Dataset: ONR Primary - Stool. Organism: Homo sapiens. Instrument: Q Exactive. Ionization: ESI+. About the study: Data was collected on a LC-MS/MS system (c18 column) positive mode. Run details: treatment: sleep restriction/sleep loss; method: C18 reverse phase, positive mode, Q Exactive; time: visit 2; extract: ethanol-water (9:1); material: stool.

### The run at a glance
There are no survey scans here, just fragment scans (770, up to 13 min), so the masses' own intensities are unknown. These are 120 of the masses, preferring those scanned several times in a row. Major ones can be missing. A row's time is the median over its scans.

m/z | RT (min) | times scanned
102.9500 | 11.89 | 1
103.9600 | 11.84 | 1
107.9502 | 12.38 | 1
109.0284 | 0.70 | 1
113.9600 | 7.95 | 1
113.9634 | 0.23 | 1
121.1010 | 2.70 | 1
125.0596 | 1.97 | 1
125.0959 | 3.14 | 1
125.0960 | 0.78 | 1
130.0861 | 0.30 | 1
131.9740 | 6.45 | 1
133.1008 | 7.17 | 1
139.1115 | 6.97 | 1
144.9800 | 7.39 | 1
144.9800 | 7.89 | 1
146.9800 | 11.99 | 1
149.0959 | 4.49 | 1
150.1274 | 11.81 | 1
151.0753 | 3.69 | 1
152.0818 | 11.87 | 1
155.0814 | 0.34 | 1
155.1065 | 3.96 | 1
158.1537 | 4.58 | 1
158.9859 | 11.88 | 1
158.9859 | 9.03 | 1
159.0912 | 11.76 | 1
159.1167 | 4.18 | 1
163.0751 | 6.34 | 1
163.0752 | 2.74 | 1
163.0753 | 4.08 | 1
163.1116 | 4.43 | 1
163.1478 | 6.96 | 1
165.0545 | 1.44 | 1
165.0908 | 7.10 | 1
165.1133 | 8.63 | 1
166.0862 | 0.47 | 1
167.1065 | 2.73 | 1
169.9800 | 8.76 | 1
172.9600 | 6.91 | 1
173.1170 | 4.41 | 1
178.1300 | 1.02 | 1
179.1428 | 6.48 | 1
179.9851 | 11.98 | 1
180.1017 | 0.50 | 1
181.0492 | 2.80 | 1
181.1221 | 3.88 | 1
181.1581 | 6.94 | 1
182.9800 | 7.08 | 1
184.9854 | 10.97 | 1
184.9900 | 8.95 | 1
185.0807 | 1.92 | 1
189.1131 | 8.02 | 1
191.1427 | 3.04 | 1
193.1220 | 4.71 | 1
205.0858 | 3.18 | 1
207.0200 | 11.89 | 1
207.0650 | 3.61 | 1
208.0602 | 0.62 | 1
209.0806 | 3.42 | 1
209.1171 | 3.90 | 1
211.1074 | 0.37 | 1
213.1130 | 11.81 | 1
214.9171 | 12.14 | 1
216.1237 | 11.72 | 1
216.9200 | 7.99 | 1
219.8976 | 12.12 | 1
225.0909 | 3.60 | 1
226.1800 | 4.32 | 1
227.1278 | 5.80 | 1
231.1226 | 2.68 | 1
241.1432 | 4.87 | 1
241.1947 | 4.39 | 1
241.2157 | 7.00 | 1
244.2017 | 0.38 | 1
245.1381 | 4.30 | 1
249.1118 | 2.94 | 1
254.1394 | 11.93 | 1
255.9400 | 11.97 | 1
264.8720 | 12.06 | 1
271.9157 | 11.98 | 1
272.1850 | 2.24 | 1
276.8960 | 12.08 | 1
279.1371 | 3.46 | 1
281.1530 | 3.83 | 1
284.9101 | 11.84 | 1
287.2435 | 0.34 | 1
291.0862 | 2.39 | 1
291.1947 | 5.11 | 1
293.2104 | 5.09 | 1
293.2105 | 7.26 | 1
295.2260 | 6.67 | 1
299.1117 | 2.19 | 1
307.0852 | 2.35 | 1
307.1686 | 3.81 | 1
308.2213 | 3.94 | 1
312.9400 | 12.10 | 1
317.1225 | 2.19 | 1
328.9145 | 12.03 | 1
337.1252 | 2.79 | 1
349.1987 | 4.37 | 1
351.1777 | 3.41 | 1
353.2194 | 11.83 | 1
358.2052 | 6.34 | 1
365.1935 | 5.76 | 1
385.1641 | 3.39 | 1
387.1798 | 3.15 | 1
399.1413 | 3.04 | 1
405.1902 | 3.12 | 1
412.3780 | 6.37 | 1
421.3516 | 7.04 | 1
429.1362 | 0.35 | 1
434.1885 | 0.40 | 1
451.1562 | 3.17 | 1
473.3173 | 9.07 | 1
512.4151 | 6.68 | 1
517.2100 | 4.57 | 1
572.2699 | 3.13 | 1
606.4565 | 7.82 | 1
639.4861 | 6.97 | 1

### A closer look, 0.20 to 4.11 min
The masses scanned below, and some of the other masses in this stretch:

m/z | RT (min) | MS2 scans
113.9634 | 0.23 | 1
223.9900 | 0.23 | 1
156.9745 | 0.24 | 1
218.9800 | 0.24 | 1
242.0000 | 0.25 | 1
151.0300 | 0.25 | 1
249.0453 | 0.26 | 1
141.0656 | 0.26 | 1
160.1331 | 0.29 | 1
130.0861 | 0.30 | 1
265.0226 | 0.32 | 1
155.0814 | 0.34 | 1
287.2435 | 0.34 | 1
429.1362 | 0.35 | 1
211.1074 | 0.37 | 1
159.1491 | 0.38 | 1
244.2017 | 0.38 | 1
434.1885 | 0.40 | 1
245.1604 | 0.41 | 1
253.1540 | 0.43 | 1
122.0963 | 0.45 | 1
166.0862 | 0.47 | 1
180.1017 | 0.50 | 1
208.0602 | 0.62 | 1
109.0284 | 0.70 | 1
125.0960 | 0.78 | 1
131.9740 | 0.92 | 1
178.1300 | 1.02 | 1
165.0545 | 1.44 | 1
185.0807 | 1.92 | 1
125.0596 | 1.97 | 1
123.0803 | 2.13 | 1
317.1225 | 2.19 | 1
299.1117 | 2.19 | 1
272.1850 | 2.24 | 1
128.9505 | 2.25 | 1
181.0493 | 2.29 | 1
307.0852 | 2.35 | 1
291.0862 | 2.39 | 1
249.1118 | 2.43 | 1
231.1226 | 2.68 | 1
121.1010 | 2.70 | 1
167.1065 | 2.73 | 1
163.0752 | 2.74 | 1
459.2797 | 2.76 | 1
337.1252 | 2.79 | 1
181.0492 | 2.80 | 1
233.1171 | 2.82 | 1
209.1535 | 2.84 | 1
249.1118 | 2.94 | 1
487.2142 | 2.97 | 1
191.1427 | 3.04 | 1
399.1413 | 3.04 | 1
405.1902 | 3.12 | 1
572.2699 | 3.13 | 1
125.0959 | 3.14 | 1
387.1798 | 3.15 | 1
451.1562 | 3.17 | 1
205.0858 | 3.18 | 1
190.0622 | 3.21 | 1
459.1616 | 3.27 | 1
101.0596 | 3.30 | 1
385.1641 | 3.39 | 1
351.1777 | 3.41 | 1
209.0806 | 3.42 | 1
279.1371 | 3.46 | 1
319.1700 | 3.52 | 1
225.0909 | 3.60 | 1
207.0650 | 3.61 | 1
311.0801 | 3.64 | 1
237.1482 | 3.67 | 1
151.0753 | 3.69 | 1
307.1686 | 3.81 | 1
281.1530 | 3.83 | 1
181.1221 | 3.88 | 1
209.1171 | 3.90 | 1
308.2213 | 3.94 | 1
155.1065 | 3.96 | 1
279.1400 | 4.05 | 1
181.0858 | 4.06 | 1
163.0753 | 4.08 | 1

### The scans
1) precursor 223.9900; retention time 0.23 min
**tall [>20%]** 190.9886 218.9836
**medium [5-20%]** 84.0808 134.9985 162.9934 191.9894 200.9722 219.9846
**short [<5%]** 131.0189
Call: Reads as metal adduct ion. Confidence 0.58.

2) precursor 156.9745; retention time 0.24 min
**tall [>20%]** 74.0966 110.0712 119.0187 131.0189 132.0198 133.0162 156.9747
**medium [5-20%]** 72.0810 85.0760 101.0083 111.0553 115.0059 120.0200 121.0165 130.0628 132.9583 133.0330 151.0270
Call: No annotation.

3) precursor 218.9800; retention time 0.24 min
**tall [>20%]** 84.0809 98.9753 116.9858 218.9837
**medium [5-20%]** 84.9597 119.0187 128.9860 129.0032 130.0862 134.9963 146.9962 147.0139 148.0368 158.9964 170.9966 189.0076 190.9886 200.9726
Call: Not annotated.

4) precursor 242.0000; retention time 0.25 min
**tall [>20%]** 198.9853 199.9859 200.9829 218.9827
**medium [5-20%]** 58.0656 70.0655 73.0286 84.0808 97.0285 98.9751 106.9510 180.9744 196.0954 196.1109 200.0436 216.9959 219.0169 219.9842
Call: Reads as inorganic or metal-containing ion. Confidence 0.80.

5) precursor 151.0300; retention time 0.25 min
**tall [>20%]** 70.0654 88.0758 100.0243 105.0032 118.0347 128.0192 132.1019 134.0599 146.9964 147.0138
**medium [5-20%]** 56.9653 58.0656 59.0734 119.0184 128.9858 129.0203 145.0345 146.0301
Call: Not annotated.

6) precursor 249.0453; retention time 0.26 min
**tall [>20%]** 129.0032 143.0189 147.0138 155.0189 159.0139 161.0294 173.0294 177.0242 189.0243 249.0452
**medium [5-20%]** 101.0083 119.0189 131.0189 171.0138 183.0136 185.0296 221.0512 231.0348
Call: Mass differences fit CO to 221.0512, C2H4O2 to 189.0243, CH2O2 + H2O to 185.0296.

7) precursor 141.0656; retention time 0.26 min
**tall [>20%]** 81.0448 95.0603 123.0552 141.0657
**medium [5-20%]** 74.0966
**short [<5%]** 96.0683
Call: Tentatively imidazole propionate, O=C(O)CCc1c[nH]cn1 (C6H8N2O2, [M+H]+). Confidence 0.53.
Chance of each structure for C6H8N2O2 [M+H]+: 0.53 imidazole propionate, O=C(O)CCc1c[nH]cn1; 0.05 2-(1,2-dihydropyrazin-2-yl)acetic acid, O=C(O)CC1C=NC=CN1; 0.42 something else
Peak formulas, by exact mass: 81.0448 C4H5N2+ (C2H4O2 lost); 95.0603 C5H7N2+ (CH2O2 lost); 123.0552 C6H7N2O+ (H2O lost); 141.0657 precursor

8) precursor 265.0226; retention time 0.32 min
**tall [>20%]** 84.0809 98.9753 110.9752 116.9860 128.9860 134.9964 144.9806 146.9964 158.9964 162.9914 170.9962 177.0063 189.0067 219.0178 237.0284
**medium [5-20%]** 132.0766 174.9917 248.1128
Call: Probably not a sample metabolite as such: calcium adduct ion, CaC7H13O8+. Confidence 0.97.

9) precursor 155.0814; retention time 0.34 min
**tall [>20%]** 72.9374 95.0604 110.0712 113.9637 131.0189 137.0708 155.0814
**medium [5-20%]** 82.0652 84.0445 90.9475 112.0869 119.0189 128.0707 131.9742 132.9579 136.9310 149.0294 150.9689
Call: Ion C7H11N2O2+, likely [M+H]+ of C7H10N2O2; structure open.

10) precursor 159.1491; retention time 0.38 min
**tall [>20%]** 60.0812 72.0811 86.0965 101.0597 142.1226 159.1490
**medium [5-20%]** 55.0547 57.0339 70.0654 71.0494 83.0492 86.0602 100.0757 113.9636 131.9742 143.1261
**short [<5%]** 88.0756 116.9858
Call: [M+H]+ of C8H18N2O, probably C3:0 Cadaverine, CCC(=O)NCCCCCN. Confidence 0.86.
Chance of each structure for C8H18N2O [M+H]+: 0.86 C3:0 Cadaverine, CCC(=O)NCCCCCN; 0.14 something else
Peak formulas, by exact mass: 55.0547 C4H7+; 57.0339 C3H5O+; 60.0812 C3H10N+ (C5H9NO lost); 70.0654 C4H8N+ (C4H11NO lost); 71.0494 C4H7O+ (C4H12N2 lost); 72.0811 C4H10N+ (*CCCCN); 83.0492 C5H7O+; 86.0602 C4H8NO+ (*CNC(=O)CC); 86.0965 C5H12N+ (*CCCCCN); 88.0756 C4H10NO+ (*CNC(=O)CC); 100.0757 C5H10NO+ (*CCNC(=O)CC); 142.1226 C8H16NO+ (NH3 lost); 159.1490 precursor

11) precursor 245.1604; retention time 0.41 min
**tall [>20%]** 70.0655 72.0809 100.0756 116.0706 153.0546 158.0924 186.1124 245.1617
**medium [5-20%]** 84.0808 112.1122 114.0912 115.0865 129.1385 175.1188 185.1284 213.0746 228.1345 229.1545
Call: [M+H]+ of C10H20N4O3; a weak lead is C4:0 N-Acyl Arginine, CCCC(=O)NC(CCCNC(=N)N)C(=O)O or something close to it. The candidate was generated in silico. Confidence 0.71. Likely class: Carboxylic acids and derivatives.
Peak formulas, by exact mass: 70.0655 C4H8N+; 72.0809 C4H10N+; 84.0808 C5H10N+; 100.0756 C5H10NO+; 112.1122 C7H14N+; 114.0912 C6H12NO+; 115.0865 C5H11N2O+; 116.0706 C5H10NO2+; 129.1385 C7H17N2+; 158.0924 C6H12N3O2+ (C4H9NO lost); 175.1188 C6H15N4O2+ (C4H6O lost); 185.1284 C9H17N2O2+ (CH4N2O lost); 186.1124 C9H16NO3+ (CH5N3 lost); 228.1345 C10H18N3O3+ (NH3 lost); 245.1617 precursor

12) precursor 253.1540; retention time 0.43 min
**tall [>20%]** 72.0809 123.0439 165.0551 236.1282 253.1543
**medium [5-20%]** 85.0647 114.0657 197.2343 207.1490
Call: [M+H]+ of C13H20N2O3, probably N-(4-aminobutyl)-3-(3,4-dihydroxyphenyl)propanimidic acid, NCCCCNC(=O)CCc1ccc(O)c(O)c1. Confidence 0.77.
Chance of each structure for C13H20N2O3 [M+H]+: 0.77 N-(4-aminobutyl)-3-(3,4-dihydroxyphenyl)propanimidic acid, NCCCCNC(=O)CCc1ccc(O)c(O)c1; 0.23 something else
Peak formulas, by exact mass: 72.0809 C4H10N+ (*CCCCN); 85.0647 C5H9O+; 123.0439 C7H7O2+ (*Cc1ccc(O)c(O)c1); 165.0551 C9H9O3+ (*C(=O)CCc1ccc(O)c(O)c1); 207.1490 C12H19N2O+ (CH2O2 lost); 236.1282 C13H18NO3+ (NH3 lost); 253.1543 precursor

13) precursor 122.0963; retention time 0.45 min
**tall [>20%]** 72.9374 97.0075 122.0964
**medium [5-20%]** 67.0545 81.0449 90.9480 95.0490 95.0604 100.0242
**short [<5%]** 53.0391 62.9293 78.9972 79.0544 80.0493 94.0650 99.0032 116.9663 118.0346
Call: Best ion formula, uncertain: C8H12N+. This scan alone may not settle the call.

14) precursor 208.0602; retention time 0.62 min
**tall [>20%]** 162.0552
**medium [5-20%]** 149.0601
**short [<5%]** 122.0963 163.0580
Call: Ion C10H10NO4+, likely [M+H]+ of C10H9NO4; structure open. Confidence 0.90.
Peak formulas, by exact mass: 149.0601 C9H9O2+ (CHNO2 lost); 162.0552 C9H8NO2+ (CH2O2 lost)

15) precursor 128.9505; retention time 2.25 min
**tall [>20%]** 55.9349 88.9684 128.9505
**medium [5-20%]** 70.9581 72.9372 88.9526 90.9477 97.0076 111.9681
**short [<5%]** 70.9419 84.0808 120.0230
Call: Reads as inorganic or metal-containing ion. Confidence 0.80.

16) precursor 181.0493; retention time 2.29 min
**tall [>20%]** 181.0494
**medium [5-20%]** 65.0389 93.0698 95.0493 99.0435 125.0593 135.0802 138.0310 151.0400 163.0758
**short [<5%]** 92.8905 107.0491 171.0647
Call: Best ion formula, uncertain: C9H9O4+. Confidence 0.56.
Chance of each structure for C9H8O4 [M+H]+: 0.07 Penicillilactone A, COC1=Cc2cocc2COC1=O; 0.06 6-Hydroxy-7-methoxyphthalide, COc1c(O)ccc2c1C(=O)OC2; 0.05 5-methoxy-3-methylfuro[2,3-c]pyran-2-one, COc1cc2c(C)c(=O)oc-2co1; 0.05 COc1cc(C=O)cc2c1OCO2; 0.77 something else
Peak formulas, by exact mass: 65.0389 C5H5+; 93.0698 C7H9+ (C2O4 lost); 95.0493 C6H7O+ (C3H2O3 lost); 99.0435 C5H7O2+ (C4H2O2 lost); 107.0491 C7H7O+ (C2H2O3 lost); 125.0593 C7H9O2+ (C2O2 lost); 138.0310 C7H6O3+•; 181.0494 precursor

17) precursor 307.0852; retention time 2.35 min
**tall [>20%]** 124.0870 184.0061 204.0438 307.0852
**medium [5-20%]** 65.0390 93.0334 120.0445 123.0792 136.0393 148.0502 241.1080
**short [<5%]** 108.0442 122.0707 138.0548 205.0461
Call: [M+H]+ of C13H14N4O3S, probably Cc1cc(C)nc(NS(=O)(=O)c2ccc(NC=O)cc2)n1. Confidence 0.73. Likely class: Benzene and substituted derivatives.
Chance of each structure for C13H14N4O3S [M+H]+: 0.73 Cc1cc(C)nc(NS(=O)(=O)c2ccc(NC=O)cc2)n1; 0.27 something else
Peak formulas, by exact mass: 65.0390 C5H5+; 93.0334 C6H5O+; 108.0442 C6H6NO+; 120.0445 C7H6NO+ (*c1ccc(NC=O)cc1); 122.0707 C6H8N3+ (*Nc1nc(C)cc(C)n1); 123.0792 C6H9N3+•; 124.0870 C6H10N3+ (*Nc1nc(C)cc(C)n1); 136.0393 C7H6NO2+; 138.0548 C7H8NO2+; 148.0502 C7H6N3O+; 184.0061 C7H6NO3S+ (*S(=O)(=O)c1ccc(NC=O)cc1); 204.0438 C6H10N3O3S+; 241.1080 C13H13N4O+ (H2O2S lost); 307.0852 precursor

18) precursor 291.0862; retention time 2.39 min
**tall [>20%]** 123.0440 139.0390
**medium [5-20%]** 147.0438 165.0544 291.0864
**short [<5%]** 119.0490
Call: [M+H]+ of C15H14O6, probably epicatechin, Oc1cc(O)c2c(c1)OC(c1ccc(O)c(O)c1)C(O)C2. Confidence 0.83. Likely class: Flavonoids.
Chance of each structure for C15H14O6 [M+H]+: 0.83 epicatechin, Oc1cc(O)c2c(c1)OC(c1ccc(O)c(O)c1)C(O)C2; 0.17 something else
Peak formulas, by exact mass: 119.0490 C8H7O+; 123.0440 C7H7O2+; 139.0390 C7H7O3+; 147.0438 C9H7O2+; 165.0544 C9H9O3+; 291.0864 precursor

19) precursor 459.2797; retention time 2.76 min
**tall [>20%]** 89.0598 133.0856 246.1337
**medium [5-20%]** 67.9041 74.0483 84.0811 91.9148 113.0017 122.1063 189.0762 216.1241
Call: [M+H]+ of C20H42O11, probably decaethylene glycol, OCCOCCOCCOCCOCCOCCOCCOCCOCCOCCO. This scan alone may not settle the call. Confidence 0.84.
Chance of each structure for C20H42O11 [M+H]+: 0.84 decaethylene glycol, OCCOCCOCCOCCOCCOCCOCCOCCOCCOCCO; 0.16 something else
Peak formulas, by exact mass: 89.0598 C4H9O2+ (*CCOCCO); 133.0856 C6H13O3+ (*CCOCCOCCO); 189.0762 C8H13O5+

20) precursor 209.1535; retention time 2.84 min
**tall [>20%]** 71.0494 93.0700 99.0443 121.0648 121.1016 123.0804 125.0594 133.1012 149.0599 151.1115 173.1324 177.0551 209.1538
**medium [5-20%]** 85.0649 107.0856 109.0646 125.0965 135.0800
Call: Ion C13H21O2+, likely [M+H]+ of C13H20O2; structure open. Confidence 0.76.
Chance of each structure for C13H20O2 [M+H]+: 0.22 CC(=O)C=CC12OC1(C)CCCC2(C)C; 0.09 3,5,5-trimethyl-4-(3-oxobutyl)cyclohex-2-en-1-one, CC(=O)CCC1C(C)=CC(=O)CC1(C)C; 0.69 something else
Peak formulas, by exact mass: 71.0494 C4H7O+; 85.0649 C5H9O+; 93.0700 C7H9+; 99.0443 C5H7O2+; 107.0856 C8H11+; 109.0646 C7H9O+; 121.0648 C8H9O+ (C5H12O lost); 121.1016 C9H13+ (C4H8O2 lost); 123.0804 C8H11O+ (C5H10O lost); 125.0594 C7H9O2+ (C6H12 lost); 125.0965 C8H13O+ (C5H8O lost); 133.1012 C10H13+ (C3H8O2 lost); 135.0800 C9H11O+ (C4H10O lost); 151.1115 C10H15O+ (C3H6O lost); 173.1324 C13H17+ (2 H2O lost); 209.1538 precursor

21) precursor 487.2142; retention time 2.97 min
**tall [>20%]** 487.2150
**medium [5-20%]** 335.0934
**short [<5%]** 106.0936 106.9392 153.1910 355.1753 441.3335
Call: Best ion formula, uncertain: C21H36NaO11+. Confidence 0.84.
Chance of each structure for C21H36O11 [M+Na]+: 0.11 Linalool 3,6-oxide primeveroside, C=CC1(C)CCC(C(C)(C)OC2OC(COC3OCC(O)C(O)C3O)C(O)C(O)C2O)O1; 0.07 CC1(C)C2CC(OC3OC(COC4OCC(O)(CO)C4O)C(O)C(O)C3O)C1(C)CC2O; 0.06 CC1(C)C2CC(OC3OC(CO)C(OC4OCC(O)(CO)C4O)C(O)C3O)C1(C)CC2O; 0.76 something else
Peak formulas, by exact mass: 335.0934 C11H20NaO10+; 355.1753 C18H27O7+; 487.2150 precursor

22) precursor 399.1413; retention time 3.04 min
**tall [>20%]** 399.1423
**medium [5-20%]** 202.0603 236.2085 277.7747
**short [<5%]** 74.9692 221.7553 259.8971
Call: Best ion formula, uncertain: C20H24NaO7+.

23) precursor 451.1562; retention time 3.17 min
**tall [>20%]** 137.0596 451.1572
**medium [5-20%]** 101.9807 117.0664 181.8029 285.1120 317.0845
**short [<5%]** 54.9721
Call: Ion C20H28NaO10+, likely [M+Na]+ of C20H28O10; structure open. Confidence 0.70.
Peak formulas, by exact mass: 137.0596 C8H9O2+; 285.1120 C17H17O4+; 317.0845 C11H18NaO9+; 451.1572 precursor

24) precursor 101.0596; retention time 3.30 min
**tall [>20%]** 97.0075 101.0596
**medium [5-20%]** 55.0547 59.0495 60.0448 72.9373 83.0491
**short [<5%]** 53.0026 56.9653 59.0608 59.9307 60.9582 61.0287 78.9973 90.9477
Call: Tentatively 5-valerolactone, O=C1CCCCO1 (C5H8O2, [M+H]+).

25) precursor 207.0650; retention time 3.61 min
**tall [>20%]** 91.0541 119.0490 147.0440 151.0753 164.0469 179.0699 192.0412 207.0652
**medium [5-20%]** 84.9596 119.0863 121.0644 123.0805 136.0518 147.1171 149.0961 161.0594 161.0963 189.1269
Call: Composition C11H11O4+; not identified further. Confidence 1.00.
Peak formulas, by exact mass: 91.0541 C7H7+; 119.0490 C8H7O+ (C3H4O3 lost); 119.0863 C9H11+ (C2O4 lost); 121.0644 C8H9O+ (C3H2O3 lost); 123.0805 C8H11O+ (C3O3 lost); 136.0518 C8H8O2+•; 147.0440 C9H7O2+ (C2H4O2 lost); 151.0753 C9H11O2+ (C2O2 lost); 161.0594 C10H9O2+ (CH2O2 lost); 164.0469 C9H8O3+•; 179.0699 C10H11O3+ (CO lost); 192.0412 C10H8O4+•; 207.0652 precursor

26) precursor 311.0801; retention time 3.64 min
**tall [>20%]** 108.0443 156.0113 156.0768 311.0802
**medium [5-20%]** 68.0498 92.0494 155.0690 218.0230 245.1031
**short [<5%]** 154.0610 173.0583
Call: Putatively Sulfadimethoxine (C12H14N4O4S, [M+H]+): COc1cc(NS(=O)(=O)c2ccc(N)cc2)nc(OC)n1 Alternative with the same formula: Sulfadoxine (COc1ncnc(NS(=O)(=O)c2ccc(N)cc2)c1OC).
Peak formulas, by exact mass: 92.0494 C6H6N+; 108.0443 C6H6NO+; 154.0610 C6H8N3O2+; 156.0113 C6H6NO2S+; 156.0768 C6H10N3O2+; 218.0230 C6H8N3O4S+ (C6H7N lost); 245.1031 C12H13N4O2+ (H2O2S lost); 311.0802 precursor

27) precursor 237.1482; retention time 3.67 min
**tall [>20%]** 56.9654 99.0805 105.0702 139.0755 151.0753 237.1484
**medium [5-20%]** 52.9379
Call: Composition C14H21O3+; not identified further. Confidence 0.96.
Chance of each structure for C14H20O3 [M+H]+: 0.13 Marinopyrone D, CCC(C)C=Cc1oc(=O)c(C)c(OC)c1C; 0.07 1-(3,4-dimethoxyphenyl)hexan-1-one, CCCCCC(=O)c1ccc(OC)c(OC)c1; 0.04 4-(2,4-dimethoxyphenyl)hexan-3-one, CCC(=O)C(CC)c1ccc(OC)cc1OC; 0.76 something else
Peak formulas, by exact mass: 99.0805 C6H11O+; 105.0702 C8H9+; 139.0755 C8H11O2+ (C6H10O lost); 151.0753 C9H11O2+ (C5H10O lost); 237.1484 precursor

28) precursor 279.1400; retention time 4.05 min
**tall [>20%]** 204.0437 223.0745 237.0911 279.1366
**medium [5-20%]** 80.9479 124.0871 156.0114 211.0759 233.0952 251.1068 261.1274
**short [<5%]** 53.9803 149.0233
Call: Best ion formula, uncertain: C19H19O2+. Confidence 0.74.
Peak formulas, by exact mass: 211.0759 C14H11O2+ (C5H8 lost); 223.0745 C15H11O2+ (C4H8 lost); 233.0952 C17H13O+ (C2H6O lost); 237.0911 C16H13O2+ (C3H6 lost); 251.1068 C17H15O2+ (C2H4 lost); 261.1274 C19H17O+ (H2O lost); 279.1366 precursor

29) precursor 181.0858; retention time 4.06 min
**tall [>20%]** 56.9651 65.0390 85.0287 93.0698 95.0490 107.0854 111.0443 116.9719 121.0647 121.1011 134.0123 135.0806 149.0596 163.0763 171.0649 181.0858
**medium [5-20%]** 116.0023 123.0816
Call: Ion C10H13O3+, likely [M+H]+ of C10H12O3; structure open. Confidence 0.73.
Peak formulas, by exact mass: 65.0390 C5H5+; 85.0287 C4H5O2+ (C6H8O lost); 93.0698 C7H9+ (C3H4O3 lost); 95.0490 C6H7O+ (C4H6O2 lost); 107.0854 C8H11+ (C2H2O3 lost); 111.0443 C6H7O2+ (C4H6O lost); 121.0647 C8H9O+ (C2H4O2 lost); 135.0806 C9H11O+ (CH2O2 lost); 149.0596 C9H9O2+ (CH4O lost); 181.0858 precursor

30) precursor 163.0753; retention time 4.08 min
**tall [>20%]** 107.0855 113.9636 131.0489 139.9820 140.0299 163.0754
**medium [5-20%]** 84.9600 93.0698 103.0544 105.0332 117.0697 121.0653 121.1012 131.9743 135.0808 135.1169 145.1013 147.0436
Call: Composition C10H11O2+; not identified further.

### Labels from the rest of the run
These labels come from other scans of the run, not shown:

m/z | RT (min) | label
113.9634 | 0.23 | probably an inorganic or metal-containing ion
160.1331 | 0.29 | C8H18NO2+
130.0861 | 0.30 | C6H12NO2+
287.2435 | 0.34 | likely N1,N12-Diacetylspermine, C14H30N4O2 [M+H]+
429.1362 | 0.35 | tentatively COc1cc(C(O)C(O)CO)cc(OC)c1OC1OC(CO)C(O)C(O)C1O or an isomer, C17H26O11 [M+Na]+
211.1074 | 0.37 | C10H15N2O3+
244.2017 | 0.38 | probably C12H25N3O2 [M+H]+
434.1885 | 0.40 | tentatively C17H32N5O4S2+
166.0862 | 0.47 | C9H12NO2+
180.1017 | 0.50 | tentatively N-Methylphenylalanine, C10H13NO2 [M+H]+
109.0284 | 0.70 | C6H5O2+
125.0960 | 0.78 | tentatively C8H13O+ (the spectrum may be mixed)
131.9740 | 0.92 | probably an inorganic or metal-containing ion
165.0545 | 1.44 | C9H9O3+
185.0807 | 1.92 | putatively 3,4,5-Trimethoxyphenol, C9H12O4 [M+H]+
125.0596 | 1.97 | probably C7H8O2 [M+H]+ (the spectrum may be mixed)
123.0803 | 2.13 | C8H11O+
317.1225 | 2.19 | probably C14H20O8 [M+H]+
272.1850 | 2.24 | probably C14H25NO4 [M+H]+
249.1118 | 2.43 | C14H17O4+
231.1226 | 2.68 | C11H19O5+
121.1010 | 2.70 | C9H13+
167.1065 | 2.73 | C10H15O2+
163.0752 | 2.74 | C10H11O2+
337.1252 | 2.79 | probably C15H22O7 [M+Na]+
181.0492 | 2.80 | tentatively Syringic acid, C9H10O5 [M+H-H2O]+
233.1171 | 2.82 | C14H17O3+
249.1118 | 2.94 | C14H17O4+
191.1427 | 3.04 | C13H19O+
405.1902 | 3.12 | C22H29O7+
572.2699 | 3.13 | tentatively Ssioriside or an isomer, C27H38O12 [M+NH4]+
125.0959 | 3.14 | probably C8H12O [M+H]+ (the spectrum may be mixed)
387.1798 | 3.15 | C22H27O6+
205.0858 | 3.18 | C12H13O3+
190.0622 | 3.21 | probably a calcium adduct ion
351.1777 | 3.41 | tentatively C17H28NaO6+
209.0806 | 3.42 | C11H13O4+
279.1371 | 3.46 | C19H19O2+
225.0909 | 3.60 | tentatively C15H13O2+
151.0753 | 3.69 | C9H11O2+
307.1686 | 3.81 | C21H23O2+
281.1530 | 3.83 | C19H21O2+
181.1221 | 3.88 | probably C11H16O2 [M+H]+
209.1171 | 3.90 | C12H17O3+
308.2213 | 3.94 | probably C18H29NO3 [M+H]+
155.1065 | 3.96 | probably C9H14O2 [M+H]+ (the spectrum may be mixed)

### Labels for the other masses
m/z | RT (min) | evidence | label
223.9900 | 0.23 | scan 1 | probably a metal adduct ion
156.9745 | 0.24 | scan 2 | not assigned
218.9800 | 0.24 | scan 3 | not assigned
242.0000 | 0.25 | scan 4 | probably an inorganic or metal-containing ion
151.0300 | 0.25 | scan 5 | not assigned
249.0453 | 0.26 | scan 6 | not assigned
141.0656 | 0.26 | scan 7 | tentatively imidazole propionate, C6H8N2O2 [M+H]+
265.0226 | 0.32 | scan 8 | probably a calcium adduct ion
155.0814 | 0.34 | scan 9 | probably C7H10N2O2 [M+H]+
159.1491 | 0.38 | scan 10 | likely C3:0 Cadaverine, C8H18N2O [M+H]+
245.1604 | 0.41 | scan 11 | tentatively C4:0 N-Acyl Arginine or an isomer, C10H20N4O3 [M+H]+
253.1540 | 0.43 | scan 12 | likely N-(4-aminobutyl)-3-(3,4-dihydroxyphenyl)propanimidic acid, C13H20N2O3 [M+H]+
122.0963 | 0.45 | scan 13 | tentatively C8H12N+
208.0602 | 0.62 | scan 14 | probably C10H9NO4 [M+H]+
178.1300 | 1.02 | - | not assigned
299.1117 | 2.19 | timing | probably [M+H-H2O]+ of the molecule that gives 317.1225 (C14H20O8)
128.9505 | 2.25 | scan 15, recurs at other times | probably an inorganic or metal-containing ion (perhaps background, or a peak's tail)
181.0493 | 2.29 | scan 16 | tentatively C9H9O4+
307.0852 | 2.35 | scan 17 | likely Cc1cc(C)nc(NS(=O)(=O)c2ccc(NC=O)cc2)n1, C13H14N4O3S [M+H]+
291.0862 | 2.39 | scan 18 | likely epicatechin, C15H14O6 [M+H]+
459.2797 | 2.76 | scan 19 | likely decaethylene glycol, C20H42O11 [M+H]+, usually a lab contaminant
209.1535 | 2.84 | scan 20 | probably C13H20O2 [M+H]+
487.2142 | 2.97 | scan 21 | tentatively C21H36NaO11+
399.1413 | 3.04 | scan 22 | tentatively C20H24NaO7+
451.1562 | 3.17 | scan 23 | probably C20H28O10 [M+Na]+
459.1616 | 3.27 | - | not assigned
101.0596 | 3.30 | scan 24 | tentatively 5-valerolactone, C5H8O2 [M+H]+
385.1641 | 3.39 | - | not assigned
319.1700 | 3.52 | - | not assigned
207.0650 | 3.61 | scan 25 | C11H11O4+
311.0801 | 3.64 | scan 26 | putatively Sulfadimethoxine or an isomer, C12H14N4O4S [M+H]+, often an added standard
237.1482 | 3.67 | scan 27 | C14H21O3+
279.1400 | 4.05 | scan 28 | tentatively C19H19O2+
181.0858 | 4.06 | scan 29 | probably C10H12O3 [M+H]+
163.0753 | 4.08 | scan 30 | probably C10H11O2+

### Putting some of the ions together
- At 2.19 min, 2 masses probably come from one molecule, C14H20O8: 317.1225 [M+H]+ and 299.1117 [M+H-H2O]+.